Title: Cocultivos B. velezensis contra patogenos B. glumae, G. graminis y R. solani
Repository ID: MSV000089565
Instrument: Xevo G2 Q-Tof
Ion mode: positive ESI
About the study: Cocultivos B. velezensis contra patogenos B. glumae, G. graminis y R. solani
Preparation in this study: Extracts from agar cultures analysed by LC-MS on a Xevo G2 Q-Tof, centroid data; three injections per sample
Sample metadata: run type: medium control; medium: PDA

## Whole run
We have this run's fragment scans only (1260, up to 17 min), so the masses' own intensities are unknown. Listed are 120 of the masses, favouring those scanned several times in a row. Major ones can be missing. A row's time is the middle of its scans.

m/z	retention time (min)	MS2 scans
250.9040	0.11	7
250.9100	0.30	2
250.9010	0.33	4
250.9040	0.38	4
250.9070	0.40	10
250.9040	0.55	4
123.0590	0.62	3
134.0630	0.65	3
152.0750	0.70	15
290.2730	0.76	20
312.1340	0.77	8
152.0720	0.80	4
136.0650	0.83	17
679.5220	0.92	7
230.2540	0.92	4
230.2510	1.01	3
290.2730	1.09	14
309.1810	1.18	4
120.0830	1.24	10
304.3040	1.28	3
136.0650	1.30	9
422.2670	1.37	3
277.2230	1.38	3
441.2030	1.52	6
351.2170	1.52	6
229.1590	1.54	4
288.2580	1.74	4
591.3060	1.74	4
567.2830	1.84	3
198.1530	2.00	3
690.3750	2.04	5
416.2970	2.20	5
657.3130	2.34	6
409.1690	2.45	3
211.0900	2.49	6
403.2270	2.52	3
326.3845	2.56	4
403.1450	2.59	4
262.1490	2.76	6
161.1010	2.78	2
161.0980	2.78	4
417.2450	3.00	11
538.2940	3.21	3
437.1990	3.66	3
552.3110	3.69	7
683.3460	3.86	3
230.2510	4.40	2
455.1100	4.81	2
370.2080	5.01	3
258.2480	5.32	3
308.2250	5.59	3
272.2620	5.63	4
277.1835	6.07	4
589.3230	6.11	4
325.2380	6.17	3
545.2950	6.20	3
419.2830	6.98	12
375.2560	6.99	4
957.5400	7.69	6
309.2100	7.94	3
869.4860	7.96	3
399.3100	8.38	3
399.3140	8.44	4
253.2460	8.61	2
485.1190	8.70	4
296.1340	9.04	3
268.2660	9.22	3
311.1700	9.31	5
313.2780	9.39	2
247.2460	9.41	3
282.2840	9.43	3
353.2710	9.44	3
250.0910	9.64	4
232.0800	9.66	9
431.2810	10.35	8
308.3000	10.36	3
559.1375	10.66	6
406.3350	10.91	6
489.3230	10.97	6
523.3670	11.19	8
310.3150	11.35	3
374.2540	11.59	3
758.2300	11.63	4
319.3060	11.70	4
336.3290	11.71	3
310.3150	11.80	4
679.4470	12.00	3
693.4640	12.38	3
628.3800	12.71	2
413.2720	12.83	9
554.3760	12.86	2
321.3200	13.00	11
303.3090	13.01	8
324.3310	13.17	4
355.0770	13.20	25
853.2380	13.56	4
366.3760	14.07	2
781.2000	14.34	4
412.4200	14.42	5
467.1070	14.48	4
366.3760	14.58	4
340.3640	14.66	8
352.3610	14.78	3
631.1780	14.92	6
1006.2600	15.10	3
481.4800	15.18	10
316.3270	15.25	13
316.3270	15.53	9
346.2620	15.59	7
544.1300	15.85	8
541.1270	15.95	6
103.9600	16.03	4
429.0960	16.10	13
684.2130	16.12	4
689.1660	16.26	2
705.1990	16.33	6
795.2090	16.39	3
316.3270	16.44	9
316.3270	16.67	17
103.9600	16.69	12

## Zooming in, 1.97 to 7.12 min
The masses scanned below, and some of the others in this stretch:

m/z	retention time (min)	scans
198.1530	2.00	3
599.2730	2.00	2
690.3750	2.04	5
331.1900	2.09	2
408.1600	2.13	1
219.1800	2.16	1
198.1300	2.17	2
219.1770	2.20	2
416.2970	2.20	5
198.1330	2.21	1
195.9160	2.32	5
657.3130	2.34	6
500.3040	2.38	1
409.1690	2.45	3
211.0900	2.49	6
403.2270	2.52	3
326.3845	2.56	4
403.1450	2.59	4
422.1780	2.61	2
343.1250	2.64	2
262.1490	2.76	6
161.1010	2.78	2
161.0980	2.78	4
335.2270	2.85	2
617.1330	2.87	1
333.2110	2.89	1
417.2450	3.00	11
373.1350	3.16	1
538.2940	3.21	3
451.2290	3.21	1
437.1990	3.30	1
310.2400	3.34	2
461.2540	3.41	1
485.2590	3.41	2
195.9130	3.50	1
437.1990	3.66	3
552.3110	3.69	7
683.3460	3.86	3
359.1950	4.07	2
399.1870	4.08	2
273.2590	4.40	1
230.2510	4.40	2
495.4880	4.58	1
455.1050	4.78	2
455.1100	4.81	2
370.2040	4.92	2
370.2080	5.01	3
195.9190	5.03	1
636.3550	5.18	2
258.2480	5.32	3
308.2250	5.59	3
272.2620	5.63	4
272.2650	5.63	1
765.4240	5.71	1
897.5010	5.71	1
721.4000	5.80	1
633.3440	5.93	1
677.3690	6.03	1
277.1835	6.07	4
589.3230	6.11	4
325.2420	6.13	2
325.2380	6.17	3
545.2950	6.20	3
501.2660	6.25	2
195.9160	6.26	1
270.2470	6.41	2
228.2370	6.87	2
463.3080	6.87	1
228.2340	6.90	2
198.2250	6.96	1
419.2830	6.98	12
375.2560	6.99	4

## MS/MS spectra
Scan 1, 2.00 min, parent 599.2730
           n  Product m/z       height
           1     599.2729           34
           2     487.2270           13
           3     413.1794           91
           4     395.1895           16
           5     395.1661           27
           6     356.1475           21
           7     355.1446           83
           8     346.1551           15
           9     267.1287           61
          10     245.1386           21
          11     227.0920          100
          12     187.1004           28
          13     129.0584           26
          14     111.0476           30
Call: The ion is C27H44NaO13+. A better scan would help confirm this.

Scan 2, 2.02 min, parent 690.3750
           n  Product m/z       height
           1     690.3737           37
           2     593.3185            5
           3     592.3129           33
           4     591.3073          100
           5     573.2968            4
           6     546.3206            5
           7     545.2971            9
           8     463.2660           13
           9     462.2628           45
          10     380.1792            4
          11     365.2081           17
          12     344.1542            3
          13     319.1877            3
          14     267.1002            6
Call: Likely formula C32H53N5O10 ([M+Na]+, ion C32H53N5NaO10+). (p = 0.78). Likely class: Carboxylic acids and derivatives. A better scan would help confirm this.
Assigned peaks:
  690.3737: precursor
  591.3073: C29H43N4O9+
  573.2968: C29H41N4O8+
  545.2971: C26H42N4NaO7+

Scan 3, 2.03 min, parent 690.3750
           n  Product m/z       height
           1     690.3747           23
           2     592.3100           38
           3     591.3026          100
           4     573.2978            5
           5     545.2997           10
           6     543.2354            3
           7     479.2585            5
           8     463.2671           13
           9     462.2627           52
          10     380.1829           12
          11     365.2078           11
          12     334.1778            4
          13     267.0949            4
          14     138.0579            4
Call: Likely formula C32H53N5O10 ([M+Na]+, ion C32H53N5NaO10+). (p = 0.79). Likely class: Carboxylic acids and derivatives. A better scan would help confirm this.
Assigned peaks:
  690.3747: precursor
  592.3100: C27H45N4NaO9+•
  591.3026: C27H44N4NaO9+ (loss of C5H9NO)
  573.2978: C29H41N4O8+
  365.2078: C17H30N2NaO5+

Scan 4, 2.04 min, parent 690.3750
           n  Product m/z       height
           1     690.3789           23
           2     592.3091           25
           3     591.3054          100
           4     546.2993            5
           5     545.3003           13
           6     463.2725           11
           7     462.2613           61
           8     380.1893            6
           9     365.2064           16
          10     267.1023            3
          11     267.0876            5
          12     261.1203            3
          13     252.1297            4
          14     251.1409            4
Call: Likely formula C32H53N5O10 ([M+Na]+, ion C32H53N5NaO10+). (p = 0.79) Likely class: Carboxylic acids and derivatives. A better scan would help confirm this.

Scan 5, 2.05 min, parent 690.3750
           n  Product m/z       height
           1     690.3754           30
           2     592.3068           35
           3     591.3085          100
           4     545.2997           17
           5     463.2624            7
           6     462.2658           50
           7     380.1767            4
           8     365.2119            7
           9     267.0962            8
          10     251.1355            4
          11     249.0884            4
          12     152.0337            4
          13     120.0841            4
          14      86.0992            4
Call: Likely formula C32H53N5O10 ([M+Na]+, ion C32H53N5NaO10+). A better scan would help confirm this. (p = 0.80).
Assigned peaks:
  690.3754: precursor
  591.3085: C29H43N4O9+
  380.1767: C11H27N5NaO8+
  365.2119: C22H30NaO3+

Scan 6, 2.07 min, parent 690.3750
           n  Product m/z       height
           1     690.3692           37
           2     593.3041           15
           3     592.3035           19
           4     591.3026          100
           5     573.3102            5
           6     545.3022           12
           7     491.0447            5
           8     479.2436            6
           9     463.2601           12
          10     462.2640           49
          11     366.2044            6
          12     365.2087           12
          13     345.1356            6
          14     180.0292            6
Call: Likely formula C32H53N5O10 ([M+Na]+, ion C32H53N5NaO10+). A better scan would help confirm this. (p = 0.78).
Assigned peaks:
  690.3692: precursor
  591.3026: C27H44N4NaO9+ (loss of C5H9NO)
  366.2044: C18H28N3O5+

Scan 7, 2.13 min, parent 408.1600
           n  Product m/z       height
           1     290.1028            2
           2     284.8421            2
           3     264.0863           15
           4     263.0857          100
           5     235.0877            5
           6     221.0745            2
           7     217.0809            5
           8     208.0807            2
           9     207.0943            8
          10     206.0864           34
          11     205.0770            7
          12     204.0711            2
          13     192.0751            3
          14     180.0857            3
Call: Candidate ion formulas, none certain: C17H27N3NaO5S+, score 0.10. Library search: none.

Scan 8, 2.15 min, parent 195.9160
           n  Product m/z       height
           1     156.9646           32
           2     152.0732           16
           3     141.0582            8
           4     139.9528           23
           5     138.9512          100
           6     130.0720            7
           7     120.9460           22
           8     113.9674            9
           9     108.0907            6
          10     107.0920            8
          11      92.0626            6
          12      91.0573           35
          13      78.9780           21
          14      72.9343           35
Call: Reads as inorganic or metal-containing ion. A better scan would help confirm this. (p = 0.78)

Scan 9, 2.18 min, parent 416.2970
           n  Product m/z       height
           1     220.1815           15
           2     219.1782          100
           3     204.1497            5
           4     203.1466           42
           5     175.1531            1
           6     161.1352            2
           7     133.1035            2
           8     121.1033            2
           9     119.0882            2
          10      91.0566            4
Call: Ion formula probably C29H38NO+. Some main peaks are unassigned, so the spectrum may be mixed.

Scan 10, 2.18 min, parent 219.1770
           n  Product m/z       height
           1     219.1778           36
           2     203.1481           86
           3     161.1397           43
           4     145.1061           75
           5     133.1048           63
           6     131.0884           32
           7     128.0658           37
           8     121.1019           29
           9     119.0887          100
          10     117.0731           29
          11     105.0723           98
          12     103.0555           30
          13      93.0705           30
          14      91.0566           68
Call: Ion formula probably C15H23O+. A better scan would help confirm this. Some main peaks are unassigned, so the spectrum may be mixed.

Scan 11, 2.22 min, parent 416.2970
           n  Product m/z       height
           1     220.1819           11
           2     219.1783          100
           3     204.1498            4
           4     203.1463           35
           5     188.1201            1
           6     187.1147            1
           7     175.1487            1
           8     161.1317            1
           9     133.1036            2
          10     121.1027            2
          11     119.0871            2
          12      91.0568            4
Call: Ion formula probably C29H38NO+. Some main peaks are unassigned, so the spectrum may be mixed.

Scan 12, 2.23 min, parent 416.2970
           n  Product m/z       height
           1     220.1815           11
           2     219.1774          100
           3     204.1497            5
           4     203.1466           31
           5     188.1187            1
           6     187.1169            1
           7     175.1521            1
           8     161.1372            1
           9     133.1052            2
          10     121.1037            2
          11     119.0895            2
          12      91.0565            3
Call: Ion formula probably C29H38NO+. Some main peaks are unassigned, so the spectrum may be mixed.

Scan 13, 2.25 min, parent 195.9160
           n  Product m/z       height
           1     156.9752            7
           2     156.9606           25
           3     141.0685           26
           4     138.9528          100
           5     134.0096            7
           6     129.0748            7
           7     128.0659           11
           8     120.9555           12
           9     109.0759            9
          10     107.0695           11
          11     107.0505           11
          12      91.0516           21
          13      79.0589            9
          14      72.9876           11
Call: Reads as inorganic or metal-containing ion. A better scan would help confirm this. (p = 0.78)

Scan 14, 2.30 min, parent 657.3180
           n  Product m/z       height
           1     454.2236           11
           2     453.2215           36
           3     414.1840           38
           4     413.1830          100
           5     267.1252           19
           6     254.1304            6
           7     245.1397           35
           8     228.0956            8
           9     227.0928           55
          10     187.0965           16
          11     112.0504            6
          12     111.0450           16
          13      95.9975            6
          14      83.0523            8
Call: Ion formula probably C30H50NaO14+. (p = 0.51).
Assigned peaks:
  267.1252: C14H19O5+
  245.1397: C12H21O5+
  227.0928: C11H15O5+
  111.0450: C6H7O2+

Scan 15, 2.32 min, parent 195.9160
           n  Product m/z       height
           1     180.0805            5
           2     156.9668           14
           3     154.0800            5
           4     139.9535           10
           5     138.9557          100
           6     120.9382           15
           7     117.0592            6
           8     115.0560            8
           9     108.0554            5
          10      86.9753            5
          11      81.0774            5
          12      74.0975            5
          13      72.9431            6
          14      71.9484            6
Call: Reads as inorganic or metal-containing ion. A better scan would help confirm this. (p = 0.78)

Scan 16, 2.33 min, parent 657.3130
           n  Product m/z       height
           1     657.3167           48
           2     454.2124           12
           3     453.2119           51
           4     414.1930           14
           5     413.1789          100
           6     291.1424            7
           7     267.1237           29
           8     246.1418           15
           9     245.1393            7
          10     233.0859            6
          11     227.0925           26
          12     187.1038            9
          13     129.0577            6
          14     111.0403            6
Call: Ion formula probably C30H50NaO14+. (p = 0.51).
Assigned peaks:
  657.3167: precursor
  453.2119: C21H34NaO9+
  414.1930: C20H30O9+•
  291.1424: C11H24NaO7+
  267.1237: C14H19O5+
  246.1418: C19H18+•
  245.1393: C12H21O5+
  227.0925: C11H15O5+

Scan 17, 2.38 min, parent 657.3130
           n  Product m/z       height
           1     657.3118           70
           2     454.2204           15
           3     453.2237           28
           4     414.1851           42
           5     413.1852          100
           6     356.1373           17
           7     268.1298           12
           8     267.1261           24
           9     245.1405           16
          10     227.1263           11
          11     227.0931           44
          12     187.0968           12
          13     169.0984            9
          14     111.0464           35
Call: Likely formula C30H50O14 ([M+Na]+, ion C30H50NaO14+). A better scan would help confirm this. (p = 0.84).
Assigned peaks:
  657.3118: precursor
  454.2204: C21H35NaO9+•
  413.1852: C20H29O9+
  245.1405: C12H21O5+
  227.1263: C10H20NaO4+
  227.0931: C11H15O5+

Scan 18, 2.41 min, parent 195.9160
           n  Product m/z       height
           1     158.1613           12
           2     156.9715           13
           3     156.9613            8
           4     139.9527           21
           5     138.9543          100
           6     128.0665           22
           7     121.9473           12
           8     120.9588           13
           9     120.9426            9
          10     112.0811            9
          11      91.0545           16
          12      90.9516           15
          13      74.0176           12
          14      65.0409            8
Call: Reads as inorganic or metal-containing ion. A better scan would help confirm this. (p = 0.78)

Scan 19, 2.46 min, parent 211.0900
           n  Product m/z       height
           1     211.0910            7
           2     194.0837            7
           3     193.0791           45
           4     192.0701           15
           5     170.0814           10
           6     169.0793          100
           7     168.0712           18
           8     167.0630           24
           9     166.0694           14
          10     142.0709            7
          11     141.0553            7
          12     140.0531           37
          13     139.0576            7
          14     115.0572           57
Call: Mass differences fit H2O to 193.0791, C2H2O to 169.0793. Formula: undetermined. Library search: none.

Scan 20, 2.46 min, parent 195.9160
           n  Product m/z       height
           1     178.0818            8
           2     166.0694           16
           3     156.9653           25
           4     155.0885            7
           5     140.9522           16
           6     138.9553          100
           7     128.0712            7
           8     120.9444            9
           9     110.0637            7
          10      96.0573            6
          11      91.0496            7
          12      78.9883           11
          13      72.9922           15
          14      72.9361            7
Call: Reads as inorganic or metal-containing ion. A better scan would help confirm this. (p = 0.78)

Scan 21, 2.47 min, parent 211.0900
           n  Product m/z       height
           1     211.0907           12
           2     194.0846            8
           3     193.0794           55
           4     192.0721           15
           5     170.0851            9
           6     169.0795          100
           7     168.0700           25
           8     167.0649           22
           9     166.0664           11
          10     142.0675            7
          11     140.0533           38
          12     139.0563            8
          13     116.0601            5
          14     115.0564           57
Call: Mass differences fit H2O to 193.0794, C2H2O to 169.0795. Formula: undetermined. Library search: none.

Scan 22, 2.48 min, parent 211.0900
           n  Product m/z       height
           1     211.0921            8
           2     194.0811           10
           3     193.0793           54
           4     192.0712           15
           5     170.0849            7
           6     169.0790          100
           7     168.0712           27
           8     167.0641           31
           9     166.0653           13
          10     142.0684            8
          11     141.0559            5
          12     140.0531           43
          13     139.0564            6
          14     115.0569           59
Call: Mass differences fit H2O to 193.0793, C2H2O to 169.0790. Formula: undetermined. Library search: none.

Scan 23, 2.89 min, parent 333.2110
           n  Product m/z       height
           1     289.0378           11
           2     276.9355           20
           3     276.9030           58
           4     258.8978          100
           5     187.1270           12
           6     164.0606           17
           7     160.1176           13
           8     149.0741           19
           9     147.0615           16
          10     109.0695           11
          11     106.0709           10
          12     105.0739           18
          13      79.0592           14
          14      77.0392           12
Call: By mass alone: 77.0392 C6H5+. Formula: undetermined. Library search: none.

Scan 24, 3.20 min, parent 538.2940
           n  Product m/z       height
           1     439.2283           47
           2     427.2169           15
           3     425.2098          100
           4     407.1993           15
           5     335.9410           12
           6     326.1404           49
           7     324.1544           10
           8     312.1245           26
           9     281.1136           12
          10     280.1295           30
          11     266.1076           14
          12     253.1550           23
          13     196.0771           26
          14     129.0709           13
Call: By mass alone: 129.0709 C10H9+. Formula: undetermined. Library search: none.

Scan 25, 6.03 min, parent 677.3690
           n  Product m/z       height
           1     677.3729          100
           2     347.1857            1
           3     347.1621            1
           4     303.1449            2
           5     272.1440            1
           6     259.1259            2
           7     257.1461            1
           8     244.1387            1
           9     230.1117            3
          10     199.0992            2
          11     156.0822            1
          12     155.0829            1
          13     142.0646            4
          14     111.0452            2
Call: By mass alone: 156.0822 C11H10N+, 155.0829 C7H11N2O2+, 111.0452 C6H7O2+. Formula: undetermined. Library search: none.

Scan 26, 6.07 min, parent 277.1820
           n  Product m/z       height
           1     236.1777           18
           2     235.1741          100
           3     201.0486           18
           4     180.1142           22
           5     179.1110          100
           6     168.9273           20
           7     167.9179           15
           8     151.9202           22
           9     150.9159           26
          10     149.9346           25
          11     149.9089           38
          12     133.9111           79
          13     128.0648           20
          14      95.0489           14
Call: The ion is C17H25O3+. Some main peaks are unassigned, so the spectrum may be mixed.

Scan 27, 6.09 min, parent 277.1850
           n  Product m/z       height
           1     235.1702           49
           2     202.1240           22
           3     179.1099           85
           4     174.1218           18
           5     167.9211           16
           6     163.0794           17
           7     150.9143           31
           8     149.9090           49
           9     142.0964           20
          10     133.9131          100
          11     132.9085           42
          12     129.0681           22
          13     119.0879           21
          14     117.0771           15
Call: Formula: undetermined. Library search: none.

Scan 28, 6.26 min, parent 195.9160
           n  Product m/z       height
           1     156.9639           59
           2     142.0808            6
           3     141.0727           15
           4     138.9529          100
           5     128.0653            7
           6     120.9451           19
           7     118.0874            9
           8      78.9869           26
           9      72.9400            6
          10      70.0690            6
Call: Reads as inorganic or metal-containing ion. (p = 0.80)

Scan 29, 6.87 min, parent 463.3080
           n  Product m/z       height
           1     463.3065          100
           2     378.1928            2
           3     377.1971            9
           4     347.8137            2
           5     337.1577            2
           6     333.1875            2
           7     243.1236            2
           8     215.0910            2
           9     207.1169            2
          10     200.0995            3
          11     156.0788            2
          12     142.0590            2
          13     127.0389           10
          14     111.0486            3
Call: Ion formula probably C27H43O6+. A better scan would help confirm this.

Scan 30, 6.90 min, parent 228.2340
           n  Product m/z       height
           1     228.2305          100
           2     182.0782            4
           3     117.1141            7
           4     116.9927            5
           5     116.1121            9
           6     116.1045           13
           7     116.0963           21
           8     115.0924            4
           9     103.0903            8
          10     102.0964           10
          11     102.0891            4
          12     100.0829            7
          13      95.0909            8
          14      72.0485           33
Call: Formula: undetermined. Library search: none.

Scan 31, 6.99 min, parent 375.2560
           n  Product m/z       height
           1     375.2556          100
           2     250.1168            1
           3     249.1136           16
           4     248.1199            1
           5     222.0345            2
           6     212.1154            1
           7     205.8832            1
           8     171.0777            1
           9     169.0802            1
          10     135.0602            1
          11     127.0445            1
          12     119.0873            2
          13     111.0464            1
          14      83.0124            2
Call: Ion formula probably C23H35O4+. (p = 0.61).
Structure candidates for C23H34O4 [M+H]+, most likely first:
  CCCCCCC(C)(C)c1cc(OCC(=O)O)c2c(c1)OC1CCCCC21 0.11
  none of these 0.89
Assigned peaks:
  375.2556: precursor
  249.1136: C14H17O4+
  119.0873: C9H11+
  83.0124: C4H3O2+

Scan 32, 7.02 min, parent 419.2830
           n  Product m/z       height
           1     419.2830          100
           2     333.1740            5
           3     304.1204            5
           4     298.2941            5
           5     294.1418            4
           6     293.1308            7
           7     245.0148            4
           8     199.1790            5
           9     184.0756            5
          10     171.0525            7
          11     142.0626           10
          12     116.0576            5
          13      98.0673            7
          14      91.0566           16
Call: Ion formula probably C25H39O5+. A better scan would help confirm this.

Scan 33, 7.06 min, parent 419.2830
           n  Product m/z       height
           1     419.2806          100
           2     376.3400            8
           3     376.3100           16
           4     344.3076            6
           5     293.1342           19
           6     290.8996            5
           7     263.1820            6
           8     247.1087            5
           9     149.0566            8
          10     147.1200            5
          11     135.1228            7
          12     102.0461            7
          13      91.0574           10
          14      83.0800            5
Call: Ion formula probably C25H39O5+. A better scan would help confirm this.

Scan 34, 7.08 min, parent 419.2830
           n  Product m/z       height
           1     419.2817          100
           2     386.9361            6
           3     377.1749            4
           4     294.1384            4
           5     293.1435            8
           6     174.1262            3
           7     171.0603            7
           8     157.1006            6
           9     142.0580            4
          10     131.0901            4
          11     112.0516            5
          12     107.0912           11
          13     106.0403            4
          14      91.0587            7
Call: Ion formula probably C25H39O5+. A better scan would help confirm this.

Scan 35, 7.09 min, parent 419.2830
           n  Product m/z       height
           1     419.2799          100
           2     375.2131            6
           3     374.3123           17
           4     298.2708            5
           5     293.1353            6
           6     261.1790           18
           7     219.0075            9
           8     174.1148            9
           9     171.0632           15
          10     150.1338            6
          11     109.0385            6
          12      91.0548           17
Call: Ion formula probably C25H39O5+. A better scan would help confirm this.

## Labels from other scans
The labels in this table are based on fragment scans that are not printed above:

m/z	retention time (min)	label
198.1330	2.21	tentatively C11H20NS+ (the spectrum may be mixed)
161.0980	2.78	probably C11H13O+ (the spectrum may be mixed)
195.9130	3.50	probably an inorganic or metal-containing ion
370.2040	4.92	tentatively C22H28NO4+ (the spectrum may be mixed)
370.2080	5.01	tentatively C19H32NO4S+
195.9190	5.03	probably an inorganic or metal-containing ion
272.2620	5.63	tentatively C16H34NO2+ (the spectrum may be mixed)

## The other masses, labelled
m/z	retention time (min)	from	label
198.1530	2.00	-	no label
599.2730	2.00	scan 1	probably C27H44NaO13+
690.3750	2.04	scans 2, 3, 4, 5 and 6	probably C32H53N5O10 [M+Na]+
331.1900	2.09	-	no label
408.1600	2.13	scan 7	no label
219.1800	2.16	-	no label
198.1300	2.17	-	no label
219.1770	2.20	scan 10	tentatively C15H23O+ (the spectrum may be mixed)
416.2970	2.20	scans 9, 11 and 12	tentatively C29H38NO+ (the spectrum may be mixed)
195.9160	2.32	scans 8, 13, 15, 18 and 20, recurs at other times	probably an inorganic or metal-containing ion (perhaps background, or a peak's tail)
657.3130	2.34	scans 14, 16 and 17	probably C30H50O14 [M+Na]+
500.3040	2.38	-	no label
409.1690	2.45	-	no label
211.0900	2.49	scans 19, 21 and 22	no label
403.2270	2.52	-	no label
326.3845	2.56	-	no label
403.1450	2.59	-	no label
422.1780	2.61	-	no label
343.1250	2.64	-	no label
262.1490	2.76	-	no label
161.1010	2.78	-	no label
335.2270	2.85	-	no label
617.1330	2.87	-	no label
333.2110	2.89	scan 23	no label
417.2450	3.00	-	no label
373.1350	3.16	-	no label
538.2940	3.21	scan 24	no label
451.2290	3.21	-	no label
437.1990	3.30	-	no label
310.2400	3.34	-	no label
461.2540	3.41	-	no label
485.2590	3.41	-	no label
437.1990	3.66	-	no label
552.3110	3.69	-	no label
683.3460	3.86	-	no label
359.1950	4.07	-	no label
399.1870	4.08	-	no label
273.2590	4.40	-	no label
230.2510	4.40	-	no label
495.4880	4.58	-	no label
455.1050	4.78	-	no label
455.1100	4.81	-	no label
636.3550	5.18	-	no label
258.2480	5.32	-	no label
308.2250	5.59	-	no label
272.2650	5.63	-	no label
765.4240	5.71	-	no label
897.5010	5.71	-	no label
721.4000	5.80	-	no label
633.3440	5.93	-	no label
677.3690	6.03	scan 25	no label
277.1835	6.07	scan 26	probably C17H25O3+ (the spectrum may be mixed)
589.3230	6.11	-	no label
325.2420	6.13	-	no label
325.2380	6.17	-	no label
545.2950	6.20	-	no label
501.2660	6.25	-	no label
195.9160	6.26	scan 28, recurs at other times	probably an inorganic or metal-containing ion (perhaps background, or a peak's tail)
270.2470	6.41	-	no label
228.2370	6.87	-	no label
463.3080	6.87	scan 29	tentatively C27H43O6+
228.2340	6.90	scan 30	no label
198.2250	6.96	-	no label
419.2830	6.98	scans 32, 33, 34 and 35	tentatively C25H39O5+
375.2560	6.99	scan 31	tentatively C23H35O4+